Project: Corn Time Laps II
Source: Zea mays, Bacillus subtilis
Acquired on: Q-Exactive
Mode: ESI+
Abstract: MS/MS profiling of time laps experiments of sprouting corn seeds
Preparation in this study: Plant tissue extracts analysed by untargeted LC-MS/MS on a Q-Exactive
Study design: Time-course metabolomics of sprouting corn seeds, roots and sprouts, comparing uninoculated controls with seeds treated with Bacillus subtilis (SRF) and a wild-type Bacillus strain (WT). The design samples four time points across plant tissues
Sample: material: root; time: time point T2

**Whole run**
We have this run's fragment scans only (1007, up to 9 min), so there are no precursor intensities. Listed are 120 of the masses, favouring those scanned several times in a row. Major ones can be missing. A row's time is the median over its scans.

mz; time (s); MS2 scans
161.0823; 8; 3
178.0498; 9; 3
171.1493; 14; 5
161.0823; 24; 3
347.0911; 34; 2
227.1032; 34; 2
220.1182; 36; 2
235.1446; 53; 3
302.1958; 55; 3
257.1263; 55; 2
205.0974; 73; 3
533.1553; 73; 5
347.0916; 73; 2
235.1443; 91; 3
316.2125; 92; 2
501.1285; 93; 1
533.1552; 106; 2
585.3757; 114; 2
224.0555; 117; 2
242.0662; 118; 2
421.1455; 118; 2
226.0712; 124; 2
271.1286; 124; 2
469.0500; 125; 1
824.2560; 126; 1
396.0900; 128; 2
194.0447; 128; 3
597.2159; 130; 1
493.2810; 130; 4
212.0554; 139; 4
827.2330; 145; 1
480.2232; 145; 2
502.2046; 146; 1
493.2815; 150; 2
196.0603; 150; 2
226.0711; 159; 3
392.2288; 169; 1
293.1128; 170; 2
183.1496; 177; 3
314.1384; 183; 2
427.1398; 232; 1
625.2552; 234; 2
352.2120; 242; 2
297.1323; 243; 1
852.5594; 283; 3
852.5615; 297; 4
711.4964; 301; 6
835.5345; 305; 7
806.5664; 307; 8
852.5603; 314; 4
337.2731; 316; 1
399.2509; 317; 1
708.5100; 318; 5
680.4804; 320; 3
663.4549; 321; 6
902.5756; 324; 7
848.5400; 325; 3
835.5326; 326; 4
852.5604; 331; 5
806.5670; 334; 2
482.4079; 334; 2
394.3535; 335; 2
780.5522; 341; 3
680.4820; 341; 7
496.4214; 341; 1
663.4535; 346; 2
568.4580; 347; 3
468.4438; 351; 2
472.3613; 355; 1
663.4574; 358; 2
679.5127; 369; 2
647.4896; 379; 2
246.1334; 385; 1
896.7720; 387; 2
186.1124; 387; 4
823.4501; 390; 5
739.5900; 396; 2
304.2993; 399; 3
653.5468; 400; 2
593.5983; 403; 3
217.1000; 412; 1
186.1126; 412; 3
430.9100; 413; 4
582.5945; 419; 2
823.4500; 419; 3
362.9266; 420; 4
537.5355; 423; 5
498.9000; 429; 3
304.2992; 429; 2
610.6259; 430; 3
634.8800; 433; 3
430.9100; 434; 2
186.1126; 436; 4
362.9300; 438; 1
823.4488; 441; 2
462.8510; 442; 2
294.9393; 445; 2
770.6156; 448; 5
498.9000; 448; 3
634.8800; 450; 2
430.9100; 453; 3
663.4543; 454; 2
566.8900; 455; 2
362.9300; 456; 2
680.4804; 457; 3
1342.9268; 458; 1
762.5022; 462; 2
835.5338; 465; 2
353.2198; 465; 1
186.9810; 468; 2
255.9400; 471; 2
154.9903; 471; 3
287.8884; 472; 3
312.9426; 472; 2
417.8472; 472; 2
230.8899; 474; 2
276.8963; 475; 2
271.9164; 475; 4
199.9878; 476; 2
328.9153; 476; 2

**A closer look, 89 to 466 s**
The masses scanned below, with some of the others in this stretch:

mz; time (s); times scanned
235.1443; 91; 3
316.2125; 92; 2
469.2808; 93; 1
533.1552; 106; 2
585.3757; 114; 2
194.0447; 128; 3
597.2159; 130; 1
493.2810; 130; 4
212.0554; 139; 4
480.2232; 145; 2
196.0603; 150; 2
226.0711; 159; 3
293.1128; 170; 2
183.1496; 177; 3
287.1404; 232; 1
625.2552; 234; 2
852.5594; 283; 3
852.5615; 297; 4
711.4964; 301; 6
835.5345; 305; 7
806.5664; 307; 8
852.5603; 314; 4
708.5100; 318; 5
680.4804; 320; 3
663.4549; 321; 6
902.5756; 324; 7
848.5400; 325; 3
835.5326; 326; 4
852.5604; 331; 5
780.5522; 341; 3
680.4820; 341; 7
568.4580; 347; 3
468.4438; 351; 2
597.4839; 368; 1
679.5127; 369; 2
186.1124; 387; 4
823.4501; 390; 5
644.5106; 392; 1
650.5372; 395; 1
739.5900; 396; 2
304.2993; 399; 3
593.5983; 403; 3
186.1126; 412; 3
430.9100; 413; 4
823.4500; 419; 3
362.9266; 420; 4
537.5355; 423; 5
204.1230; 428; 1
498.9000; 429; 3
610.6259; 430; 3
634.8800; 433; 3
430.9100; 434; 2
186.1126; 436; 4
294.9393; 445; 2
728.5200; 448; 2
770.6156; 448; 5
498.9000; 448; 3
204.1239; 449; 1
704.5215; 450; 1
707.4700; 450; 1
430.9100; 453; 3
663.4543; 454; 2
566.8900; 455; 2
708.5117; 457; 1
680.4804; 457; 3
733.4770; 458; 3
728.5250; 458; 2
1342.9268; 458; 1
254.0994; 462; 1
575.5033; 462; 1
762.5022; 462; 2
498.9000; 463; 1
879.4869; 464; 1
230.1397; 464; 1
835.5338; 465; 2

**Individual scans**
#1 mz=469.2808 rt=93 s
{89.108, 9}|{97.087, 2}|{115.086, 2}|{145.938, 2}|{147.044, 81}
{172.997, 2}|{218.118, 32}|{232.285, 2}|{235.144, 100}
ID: The ion is C26H37N4O4+. Confidence 0.97. Class: Cinnamic acids and derivatives.
Assigned peaks:
- m/z 89.108 C4H13N2+
- m/z 147.044 C9H7O2+
- m/z 218.118 C13H16NO2+
- m/z 235.144 C13H19N2O2+

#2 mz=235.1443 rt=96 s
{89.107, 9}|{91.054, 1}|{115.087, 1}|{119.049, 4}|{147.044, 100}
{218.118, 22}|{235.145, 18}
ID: [M+H]+ of C13H18N2O2. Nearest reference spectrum Coumaroyl putrescin, N(CCCCN)C(=O)C=Cc1ccc(O)cc1; the fit is partial, so an isomer is as likely. Class: Cinnamic acids and derivatives.
Assigned peaks:
- m/z 89.107 C4H13N2+
- m/z 91.054 C7H7+
- m/z 119.049 C8H7O+
- m/z 147.044 C9H7O2+ loss of C4H12N2
- m/z 218.118 C13H16NO2+ loss of NH3
- m/z 235.145 C13H19N2O2+ precursor

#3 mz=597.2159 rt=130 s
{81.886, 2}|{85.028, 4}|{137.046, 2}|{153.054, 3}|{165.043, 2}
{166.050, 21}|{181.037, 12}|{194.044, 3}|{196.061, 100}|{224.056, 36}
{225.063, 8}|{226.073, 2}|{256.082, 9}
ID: Likely formula C23H33NO16 ([M+NH4]+, ion C23H37N2O16+). Confidence 0.98.
Assigned peaks:
- m/z 166.050 C8H8NO3+
- m/z 181.037 C8H7NO4+•
- m/z 196.061 C9H10NO4+
- m/z 224.056 C10H10NO5+
- m/z 256.082 C11H14NO6+

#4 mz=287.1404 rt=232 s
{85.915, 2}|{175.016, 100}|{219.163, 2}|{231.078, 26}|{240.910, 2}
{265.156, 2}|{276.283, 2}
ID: Likely formula C14H23O4P ([M+H]+, ion C14H24O4P+). Confidence 0.97.
Assigned peaks:
- m/z 175.016 C6H8O4P+
- m/z 231.078 C10H16O4P+ loss of C4H8

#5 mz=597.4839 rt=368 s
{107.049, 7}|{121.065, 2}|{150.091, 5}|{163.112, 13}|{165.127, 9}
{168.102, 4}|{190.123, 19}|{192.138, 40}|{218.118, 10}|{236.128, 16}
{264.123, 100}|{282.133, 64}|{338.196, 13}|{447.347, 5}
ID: Ion formula probably C34H65N2O6+. Another ion of the same compound would help confirm this. Confidence 0.70.
Assigned peaks:
- m/z 107.049 C7H7O+
- m/z 150.091 C9H12NO+
- m/z 163.112 C11H15O+
- m/z 165.127 C11H17O+
- m/z 168.102 C9H14NO2+
- m/z 190.123 C12H16NO+
- m/z 192.138 C12H18NO+
- m/z 218.118 C13H16NO2+
- m/z 236.128 C13H18NO3+
- m/z 264.123 C14H18NO4+
- m/z 282.133 C14H20NO5+

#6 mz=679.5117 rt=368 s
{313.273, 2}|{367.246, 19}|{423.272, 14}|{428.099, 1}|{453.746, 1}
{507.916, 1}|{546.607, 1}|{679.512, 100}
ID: Likely formula C38H72O8 ([M+Na]+, ion C38H72NaO8+). Confidence 0.95.
Assigned peaks:
- m/z 313.273 C19H37O3+
- m/z 367.246 C19H36NaO5+
- m/z 423.272 C22H40NaO6+
- m/z 679.512 C38H72NaO8+ precursor

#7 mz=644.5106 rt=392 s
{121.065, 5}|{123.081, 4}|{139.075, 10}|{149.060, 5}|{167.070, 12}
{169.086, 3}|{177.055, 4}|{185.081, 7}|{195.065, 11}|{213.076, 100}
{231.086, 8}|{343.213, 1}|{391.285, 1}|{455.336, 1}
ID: Likely formula C36H66O8 ([M+NH4]+, ion C36H70NO8+). Confidence 0.94.
Assigned peaks:
- m/z 121.065 C8H9O+
- m/z 139.075 C8H11O2+
- m/z 149.060 C9H9O2+
- m/z 167.070 C9H11O3+
- m/z 185.081 C9H13O4+
- m/z 195.065 C10H11O4+
- m/z 213.076 C10H13O5+
- m/z 231.086 C10H15O6+

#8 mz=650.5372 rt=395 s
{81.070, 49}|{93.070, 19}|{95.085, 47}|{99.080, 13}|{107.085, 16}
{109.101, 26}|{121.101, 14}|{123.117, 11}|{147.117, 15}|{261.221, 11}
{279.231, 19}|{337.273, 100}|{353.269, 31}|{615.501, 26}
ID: Likely formula C39H68O6 ([M+NH4]+, ion C39H72NO6+). Confidence 0.98. Class: Glycerolipids.
Assigned peaks:
- m/z 81.070 C6H9+
- m/z 93.070 C7H9+
- m/z 95.085 C7H11+
- m/z 99.080 C6H11O+
- m/z 107.085 C8H11+
- m/z 109.101 C8H13+
- m/z 121.101 C9H13+
- m/z 123.117 C9H15+
- m/z 147.117 C11H15+
- m/z 261.221 C18H29O+
- m/z 279.231 C18H31O2+
- m/z 337.273 C21H37O3+
- m/z 353.269 C21H37O4+
- m/z 615.501 C39H67O5+ loss of H2O + NH3

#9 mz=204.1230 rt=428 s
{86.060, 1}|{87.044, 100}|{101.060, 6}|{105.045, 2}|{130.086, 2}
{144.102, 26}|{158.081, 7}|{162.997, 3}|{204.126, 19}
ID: Ion formula probably C9H18NO4+. Confidence 0.74.
Assigned peaks:
- m/z 87.044 C4H7O2+
- m/z 101.060 C5H9O2+
- m/z 144.102 C7H14NO2+ loss of C2H4O2
- m/z 158.081 C7H12NO3+ loss of C2H6O
- m/z 204.126 C9H18NO4+ precursor

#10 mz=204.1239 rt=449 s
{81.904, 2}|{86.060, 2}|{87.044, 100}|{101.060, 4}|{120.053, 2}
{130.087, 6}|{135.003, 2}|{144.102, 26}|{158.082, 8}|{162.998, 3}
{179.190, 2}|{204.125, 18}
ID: Ion formula probably C9H18NO4+. Confidence 0.74.
Assigned peaks:
- m/z 87.044 C4H7O2+
- m/z 130.087 C6H12NO2+ loss of C3H6O2
- m/z 144.102 C7H14NO2+ loss of C2H4O2
- m/z 158.082 C7H12NO3+ loss of C2H6O
- m/z 204.125 C9H18NO4+ precursor

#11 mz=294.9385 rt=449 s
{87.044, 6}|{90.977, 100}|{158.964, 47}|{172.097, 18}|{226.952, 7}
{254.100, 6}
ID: Reads as salt cluster ion. Confidence 0.80.

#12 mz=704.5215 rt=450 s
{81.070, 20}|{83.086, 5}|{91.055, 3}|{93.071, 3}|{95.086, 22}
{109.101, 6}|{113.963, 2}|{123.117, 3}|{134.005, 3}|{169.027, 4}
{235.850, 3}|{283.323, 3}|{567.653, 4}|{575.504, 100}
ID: [M+NH4]+ of C38H71O8P; a weak lead is CCCCCC=CCC=CCCCCCCCC(=O)OC(COC(=O)CCCCCCCCCCCCCCC)COP(=O)(O)OC or something close to it. Confidence 0.54. Class: Glycerophospholipids.
Assigned peaks:
- m/z 81.070 C6H9+
- m/z 83.086 C6H11+
- m/z 95.086 C7H11+
- m/z 109.101 C8H13+
- m/z 169.027 C4H10O5P+
- m/z 575.504 C37H67O4+

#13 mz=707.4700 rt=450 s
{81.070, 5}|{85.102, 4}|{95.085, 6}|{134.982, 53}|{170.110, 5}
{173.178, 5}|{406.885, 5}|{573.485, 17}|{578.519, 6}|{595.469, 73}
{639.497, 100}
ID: Small ions: 95.085 C7H11+, 81.070 C6H9+.

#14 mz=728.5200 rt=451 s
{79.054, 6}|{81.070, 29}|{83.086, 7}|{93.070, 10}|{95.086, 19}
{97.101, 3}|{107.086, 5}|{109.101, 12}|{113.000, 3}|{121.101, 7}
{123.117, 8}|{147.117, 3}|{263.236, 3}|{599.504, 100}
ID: Likely CCCCCC=CCC=CCCCCCCCC(=O)OCC(COP(=O)(O)OC)OC(=O)CCCCCCCC=CCC=CCCCCC or a close isomer (C40H71O8P, [M+NH4]+). Confidence 0.74. Class: Glycerophospholipids.
Assigned peaks:
- m/z 79.054 C6H7+
- m/z 81.070 C6H9+
- m/z 83.086 C6H11+
- m/z 93.070 C7H9+
- m/z 95.086 C7H11+
- m/z 107.086 C8H11+
- m/z 109.101 C8H13+
- m/z 121.101 C9H13+
- m/z 123.117 C9H15+
- m/z 599.504 C39H67O4+

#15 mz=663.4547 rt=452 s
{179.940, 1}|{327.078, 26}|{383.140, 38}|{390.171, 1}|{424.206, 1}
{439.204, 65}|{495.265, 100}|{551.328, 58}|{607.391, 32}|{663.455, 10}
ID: [M+H]+ of Tris(2,4-di-tert-butylphenyl)phosphate (C42H63O4P); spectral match. CC(C)(C)c1cc(C(C)(C)C)ccc1OP(=O)(Oc1ccc(C(C)(C)C)cc1C(C)(C)C)Oc1ccc(C(C)(C)C)cc1C(C)(C)C. Class: Organic acids and derivatives > Organic phosphoric acids and derivatives.
Assigned peaks:
- m/z 383.140 C22H24O4P+
- m/z 439.204 C26H32O4P+
- m/z 495.265 C30H40O4P+
- m/z 551.328 C34H48O4P+
- m/z 607.391 C38H56O4P+ loss of C4H8
- m/z 663.455 C42H64O4P+ precursor

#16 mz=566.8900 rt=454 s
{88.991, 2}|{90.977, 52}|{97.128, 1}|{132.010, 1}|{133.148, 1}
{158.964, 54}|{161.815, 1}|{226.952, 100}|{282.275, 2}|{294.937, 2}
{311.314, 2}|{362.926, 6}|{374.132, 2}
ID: Reads as salt cluster ion. Confidence 0.80.

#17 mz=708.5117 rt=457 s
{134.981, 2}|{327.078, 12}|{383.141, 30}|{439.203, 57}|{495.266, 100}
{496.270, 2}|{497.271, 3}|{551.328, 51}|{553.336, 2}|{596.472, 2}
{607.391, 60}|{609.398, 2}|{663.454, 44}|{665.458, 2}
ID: Mass differences fit C2H7N to 663.454. Candidate ion formulas, none certain: C44H71NO4P+ 0.15.

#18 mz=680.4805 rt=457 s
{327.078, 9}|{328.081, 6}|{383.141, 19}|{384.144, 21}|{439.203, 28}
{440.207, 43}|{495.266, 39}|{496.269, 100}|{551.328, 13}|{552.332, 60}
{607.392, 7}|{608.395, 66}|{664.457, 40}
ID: Comes out with scan 15, and the two masses fit one molecule, C42H63O4P, as [M+H]+ there and [M+NH4]+ here. That would make the ion C42H67NO4P+.

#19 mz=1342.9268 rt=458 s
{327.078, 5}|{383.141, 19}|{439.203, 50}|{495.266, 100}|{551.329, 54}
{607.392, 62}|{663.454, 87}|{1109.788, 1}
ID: Elutes with scan 15, and the two masses fit one molecule, C42H63O4P, as [M+H]+ there and [2M+NH4]+ here. The ion is then C84H130NO8P2+.

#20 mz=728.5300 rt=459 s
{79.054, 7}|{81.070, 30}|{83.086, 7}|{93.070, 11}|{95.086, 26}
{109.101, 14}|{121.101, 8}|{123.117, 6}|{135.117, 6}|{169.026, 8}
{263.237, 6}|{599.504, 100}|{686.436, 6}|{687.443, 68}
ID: Small ions: 135.117 C10H15+, 123.117 C9H15+, 121.101 C9H13+, 109.101 C8H13+, 95.086 C7H11+, 93.070 C7H9+, 83.086 C6H11+, 81.070 C6H9+, 79.054 C6H7+.

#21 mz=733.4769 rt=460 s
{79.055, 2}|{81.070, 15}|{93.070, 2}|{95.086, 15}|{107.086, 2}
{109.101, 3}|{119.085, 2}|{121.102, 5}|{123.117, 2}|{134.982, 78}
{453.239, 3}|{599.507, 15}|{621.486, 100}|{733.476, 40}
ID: [M+Na]+ of C40H71O8P; a weak lead is CCCCCC=CCC=CCCCCCCCC(=O)OCC(COP(=O)(O)OC)OC(=O)CCCCCCCC=CCC=CCCCCC or something close to it. Confidence 0.62. Class: Glycerophospholipids.
Assigned peaks:
- m/z 81.070 C6H9+
- m/z 95.086 C7H11+
- m/z 121.102 C9H13+
- m/z 134.982 CH5NaO4P+
- m/z 733.476 C40H71NaO8P+ precursor

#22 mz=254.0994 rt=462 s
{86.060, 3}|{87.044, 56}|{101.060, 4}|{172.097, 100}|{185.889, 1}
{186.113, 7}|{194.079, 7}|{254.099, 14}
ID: Tentatively 2-[acetyl(2-acetyloxyethyl)amino]ethyl acetate, CC(=O)OCCN(CCOC(C)=O)C(C)=O (C10H17NO5, [M+Na]+). Confidence 0.65. Class: Carboxylic acids and derivatives.
Chance of each structure for C10H17NO5 [M+Na]+:
- 65% 2-[acetyl(2-acetyloxyethyl)amino]ethyl acetate, CC(=O)OCCN(CCOC(C)=O)C(C)=O
- 35% something else
Assigned peaks:
- m/z 87.044 C4H7O2+
- m/z 101.060 C5H9O2+
- m/z 172.097 C8H14NO3+ loss of C2H3NaO2
- m/z 186.113 C9H16NO3+ loss of CHNaO2
- m/z 194.079 C8H13NNaO3+ loss of C2H4O2
- m/z 254.099 C10H17NNaO5+ precursor

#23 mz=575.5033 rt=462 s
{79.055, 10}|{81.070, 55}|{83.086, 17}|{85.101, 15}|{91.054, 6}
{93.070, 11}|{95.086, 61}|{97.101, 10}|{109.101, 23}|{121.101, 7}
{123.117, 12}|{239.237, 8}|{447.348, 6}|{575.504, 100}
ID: The ion is C37H67O4+. Confidence 0.97. Class: Glycerolipids. This scan alone may not settle the call.
Assigned peaks:
- m/z 79.055 C6H7+
- m/z 81.070 C6H9+
- m/z 83.086 C6H11+
- m/z 85.101 C6H13+
- m/z 91.054 C7H7+
- m/z 93.070 C7H9+
- m/z 95.086 C7H11+
- m/z 97.101 C7H13+
- m/z 109.101 C8H13+
- m/z 121.101 C9H13+
- m/z 123.117 C9H15+
- m/z 239.237 C16H31O+
- m/z 447.348 C28H47O4+
- m/z 575.504 C37H67O4+ precursor

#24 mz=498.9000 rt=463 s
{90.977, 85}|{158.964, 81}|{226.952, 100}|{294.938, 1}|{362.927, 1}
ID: Reads as salt cluster ion. Confidence 0.96.

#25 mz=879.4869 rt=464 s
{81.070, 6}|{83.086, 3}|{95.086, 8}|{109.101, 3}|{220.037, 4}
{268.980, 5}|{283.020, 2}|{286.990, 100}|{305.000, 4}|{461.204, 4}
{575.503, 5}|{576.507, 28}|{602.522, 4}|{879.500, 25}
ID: Small ions: 95.086 C7H11+, 81.070 C6H9+.

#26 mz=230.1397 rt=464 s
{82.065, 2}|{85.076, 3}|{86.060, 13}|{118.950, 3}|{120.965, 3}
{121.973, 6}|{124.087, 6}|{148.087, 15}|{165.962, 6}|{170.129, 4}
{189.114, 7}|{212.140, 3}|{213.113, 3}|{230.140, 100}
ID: Ion formula probably C12H16N5+.

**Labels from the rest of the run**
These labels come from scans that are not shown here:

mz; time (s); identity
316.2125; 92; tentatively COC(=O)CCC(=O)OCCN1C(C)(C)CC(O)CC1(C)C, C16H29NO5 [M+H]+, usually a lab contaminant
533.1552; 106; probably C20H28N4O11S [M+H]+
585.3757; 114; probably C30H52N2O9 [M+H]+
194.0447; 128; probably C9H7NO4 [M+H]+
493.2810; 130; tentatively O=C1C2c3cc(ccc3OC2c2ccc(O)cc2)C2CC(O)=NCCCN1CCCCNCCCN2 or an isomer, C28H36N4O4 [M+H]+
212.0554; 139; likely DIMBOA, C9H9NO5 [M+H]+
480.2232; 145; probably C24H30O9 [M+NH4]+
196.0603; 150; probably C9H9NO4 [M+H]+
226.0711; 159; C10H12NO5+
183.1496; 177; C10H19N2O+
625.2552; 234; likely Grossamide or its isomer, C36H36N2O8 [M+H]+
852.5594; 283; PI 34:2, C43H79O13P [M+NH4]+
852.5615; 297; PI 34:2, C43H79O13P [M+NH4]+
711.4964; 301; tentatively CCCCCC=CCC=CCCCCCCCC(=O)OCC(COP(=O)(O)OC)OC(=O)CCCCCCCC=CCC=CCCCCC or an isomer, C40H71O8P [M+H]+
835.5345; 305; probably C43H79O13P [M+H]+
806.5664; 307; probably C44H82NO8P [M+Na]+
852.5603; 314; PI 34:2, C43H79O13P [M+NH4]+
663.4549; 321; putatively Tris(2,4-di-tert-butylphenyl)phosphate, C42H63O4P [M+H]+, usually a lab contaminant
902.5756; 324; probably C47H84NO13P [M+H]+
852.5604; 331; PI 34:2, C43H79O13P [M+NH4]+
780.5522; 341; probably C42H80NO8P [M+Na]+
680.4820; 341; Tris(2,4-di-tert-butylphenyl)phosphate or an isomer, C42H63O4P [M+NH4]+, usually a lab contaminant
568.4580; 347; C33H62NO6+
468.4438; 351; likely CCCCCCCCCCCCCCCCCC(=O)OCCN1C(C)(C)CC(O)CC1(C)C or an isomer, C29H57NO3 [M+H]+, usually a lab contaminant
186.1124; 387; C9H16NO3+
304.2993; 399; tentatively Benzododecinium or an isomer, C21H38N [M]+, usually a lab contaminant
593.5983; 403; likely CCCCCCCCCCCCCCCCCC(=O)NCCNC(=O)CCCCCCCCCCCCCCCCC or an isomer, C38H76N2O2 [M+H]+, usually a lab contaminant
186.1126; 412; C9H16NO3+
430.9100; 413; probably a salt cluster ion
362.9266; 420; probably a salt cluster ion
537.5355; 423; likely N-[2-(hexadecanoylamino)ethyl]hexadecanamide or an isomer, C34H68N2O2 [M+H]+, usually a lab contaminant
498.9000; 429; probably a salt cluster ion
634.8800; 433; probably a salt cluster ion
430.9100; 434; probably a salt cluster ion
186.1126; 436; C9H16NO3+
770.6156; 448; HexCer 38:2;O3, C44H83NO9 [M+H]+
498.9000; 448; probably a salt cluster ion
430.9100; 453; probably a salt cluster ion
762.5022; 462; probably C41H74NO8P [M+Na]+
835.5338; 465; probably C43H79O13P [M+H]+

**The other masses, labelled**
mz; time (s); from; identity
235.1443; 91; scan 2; tentatively Coumaroyl putrescin or an isomer, C13H18N2O2 [M+H]+
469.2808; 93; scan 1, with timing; probably [2M+H]+ of the molecule that gives 235.1443 (tentatively Coumaroyl putrescin or an isomer)
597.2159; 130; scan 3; probably C23H33NO16 [M+NH4]+
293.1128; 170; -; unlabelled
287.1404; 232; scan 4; probably C14H23O4P [M+H]+
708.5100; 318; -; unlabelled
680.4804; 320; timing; probably [M+NH4]+ of the molecule that gives 663.4549 (putatively Tris(2,4-di-tert-butylphenyl)phosphate), usually a lab contaminant
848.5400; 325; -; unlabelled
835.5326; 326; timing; probably [M+H]+ of the molecule that gives 852.5604 (PI 34:2)
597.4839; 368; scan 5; tentatively C34H65N2O6+
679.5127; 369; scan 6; probably C38H72O8 [M+Na]+
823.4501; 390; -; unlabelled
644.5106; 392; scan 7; probably C36H66O8 [M+NH4]+
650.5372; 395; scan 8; probably C39H68O6 [M+NH4]+
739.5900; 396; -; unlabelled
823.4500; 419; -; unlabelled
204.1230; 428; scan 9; tentatively C9H18NO4+
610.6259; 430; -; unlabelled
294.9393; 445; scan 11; probably a salt cluster ion
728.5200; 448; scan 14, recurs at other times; likely CCCCCC=CCC=CCCCCCCCC(=O)OCC(COP(=O)(O)OC)OC(=O)CCCCCCCC=CCC=CCCCCC or an isomer, C40H71O8P [M+NH4]+ (perhaps background, or a peak's tail)
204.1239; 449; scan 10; tentatively C9H18NO4+
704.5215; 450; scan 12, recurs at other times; tentatively CCCCCC=CCC=CCCCCCCCC(=O)OC(COC(=O)CCCCCCCCCCCCCCC)COP(=O)(O)OC or an isomer, C38H71O8P [M+NH4]+ (perhaps background, or a peak's tail)
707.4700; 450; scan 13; unlabelled
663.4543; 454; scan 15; putatively Tris(2,4-di-tert-butylphenyl)phosphate, C42H63O4P [M+H]+, usually a lab contaminant
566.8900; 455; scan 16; probably a salt cluster ion
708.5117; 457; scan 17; unlabelled
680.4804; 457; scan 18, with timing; probably [M+NH4]+ of the molecule that gives 663.4543 (putatively Tris(2,4-di-tert-butylphenyl)phosphate), usually a lab contaminant
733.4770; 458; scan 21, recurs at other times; tentatively CCCCCC=CCC=CCCCCCCCC(=O)OCC(COP(=O)(O)OC)OC(=O)CCCCCCCC=CCC=CCCCCC or an isomer, C40H71O8P [M+Na]+ (perhaps background, or a peak's tail)
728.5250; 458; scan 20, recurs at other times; unlabelled (perhaps background, or a peak's tail)
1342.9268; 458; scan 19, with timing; probably [2M+NH4]+ of the molecule that gives 663.4543 (putatively Tris(2,4-di-tert-butylphenyl)phosphate), usually a lab contaminant
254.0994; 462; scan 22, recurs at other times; tentatively 2-[acetyl(2-acetyloxyethyl)amino]ethyl acetate, C10H17NO5 [M+Na]+, usually a lab contaminant (perhaps background, or a peak's tail)
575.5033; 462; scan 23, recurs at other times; probably C37H67O4+ (perhaps background, or a peak's tail)
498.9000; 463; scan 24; probably a salt cluster ion
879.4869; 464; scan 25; unlabelled
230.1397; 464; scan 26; tentatively C12H16N5+

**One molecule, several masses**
- At 91 s, 2 masses probably come from one molecule, tentatively Coumaroyl putrescin or an isomer (C13H18N2O2): 235.1443 [M+H]+ and 469.2808 [2M+H]+.
- At 321 s, 2 masses probably come from one molecule, putatively Tris(2,4-di-tert-butylphenyl)phosphate (C42H63O4P), usually a lab contaminant: 663.4549 [M+H]+ and 680.4804 [M+NH4]+.
- At 331 s, 2 masses probably come from one molecule, PI 34:2 (C43H79O13P): 852.5604 [M+NH4]+ and 835.5326 [M+H]+.
- At 454 s, 3 masses probably come from one molecule, putatively Tris(2,4-di-tert-butylphenyl)phosphate (C42H63O4P), usually a lab contaminant: 663.4543 [M+H]+, 680.4804 [M+NH4]+ and 1342.9268 [2M+NH4]+.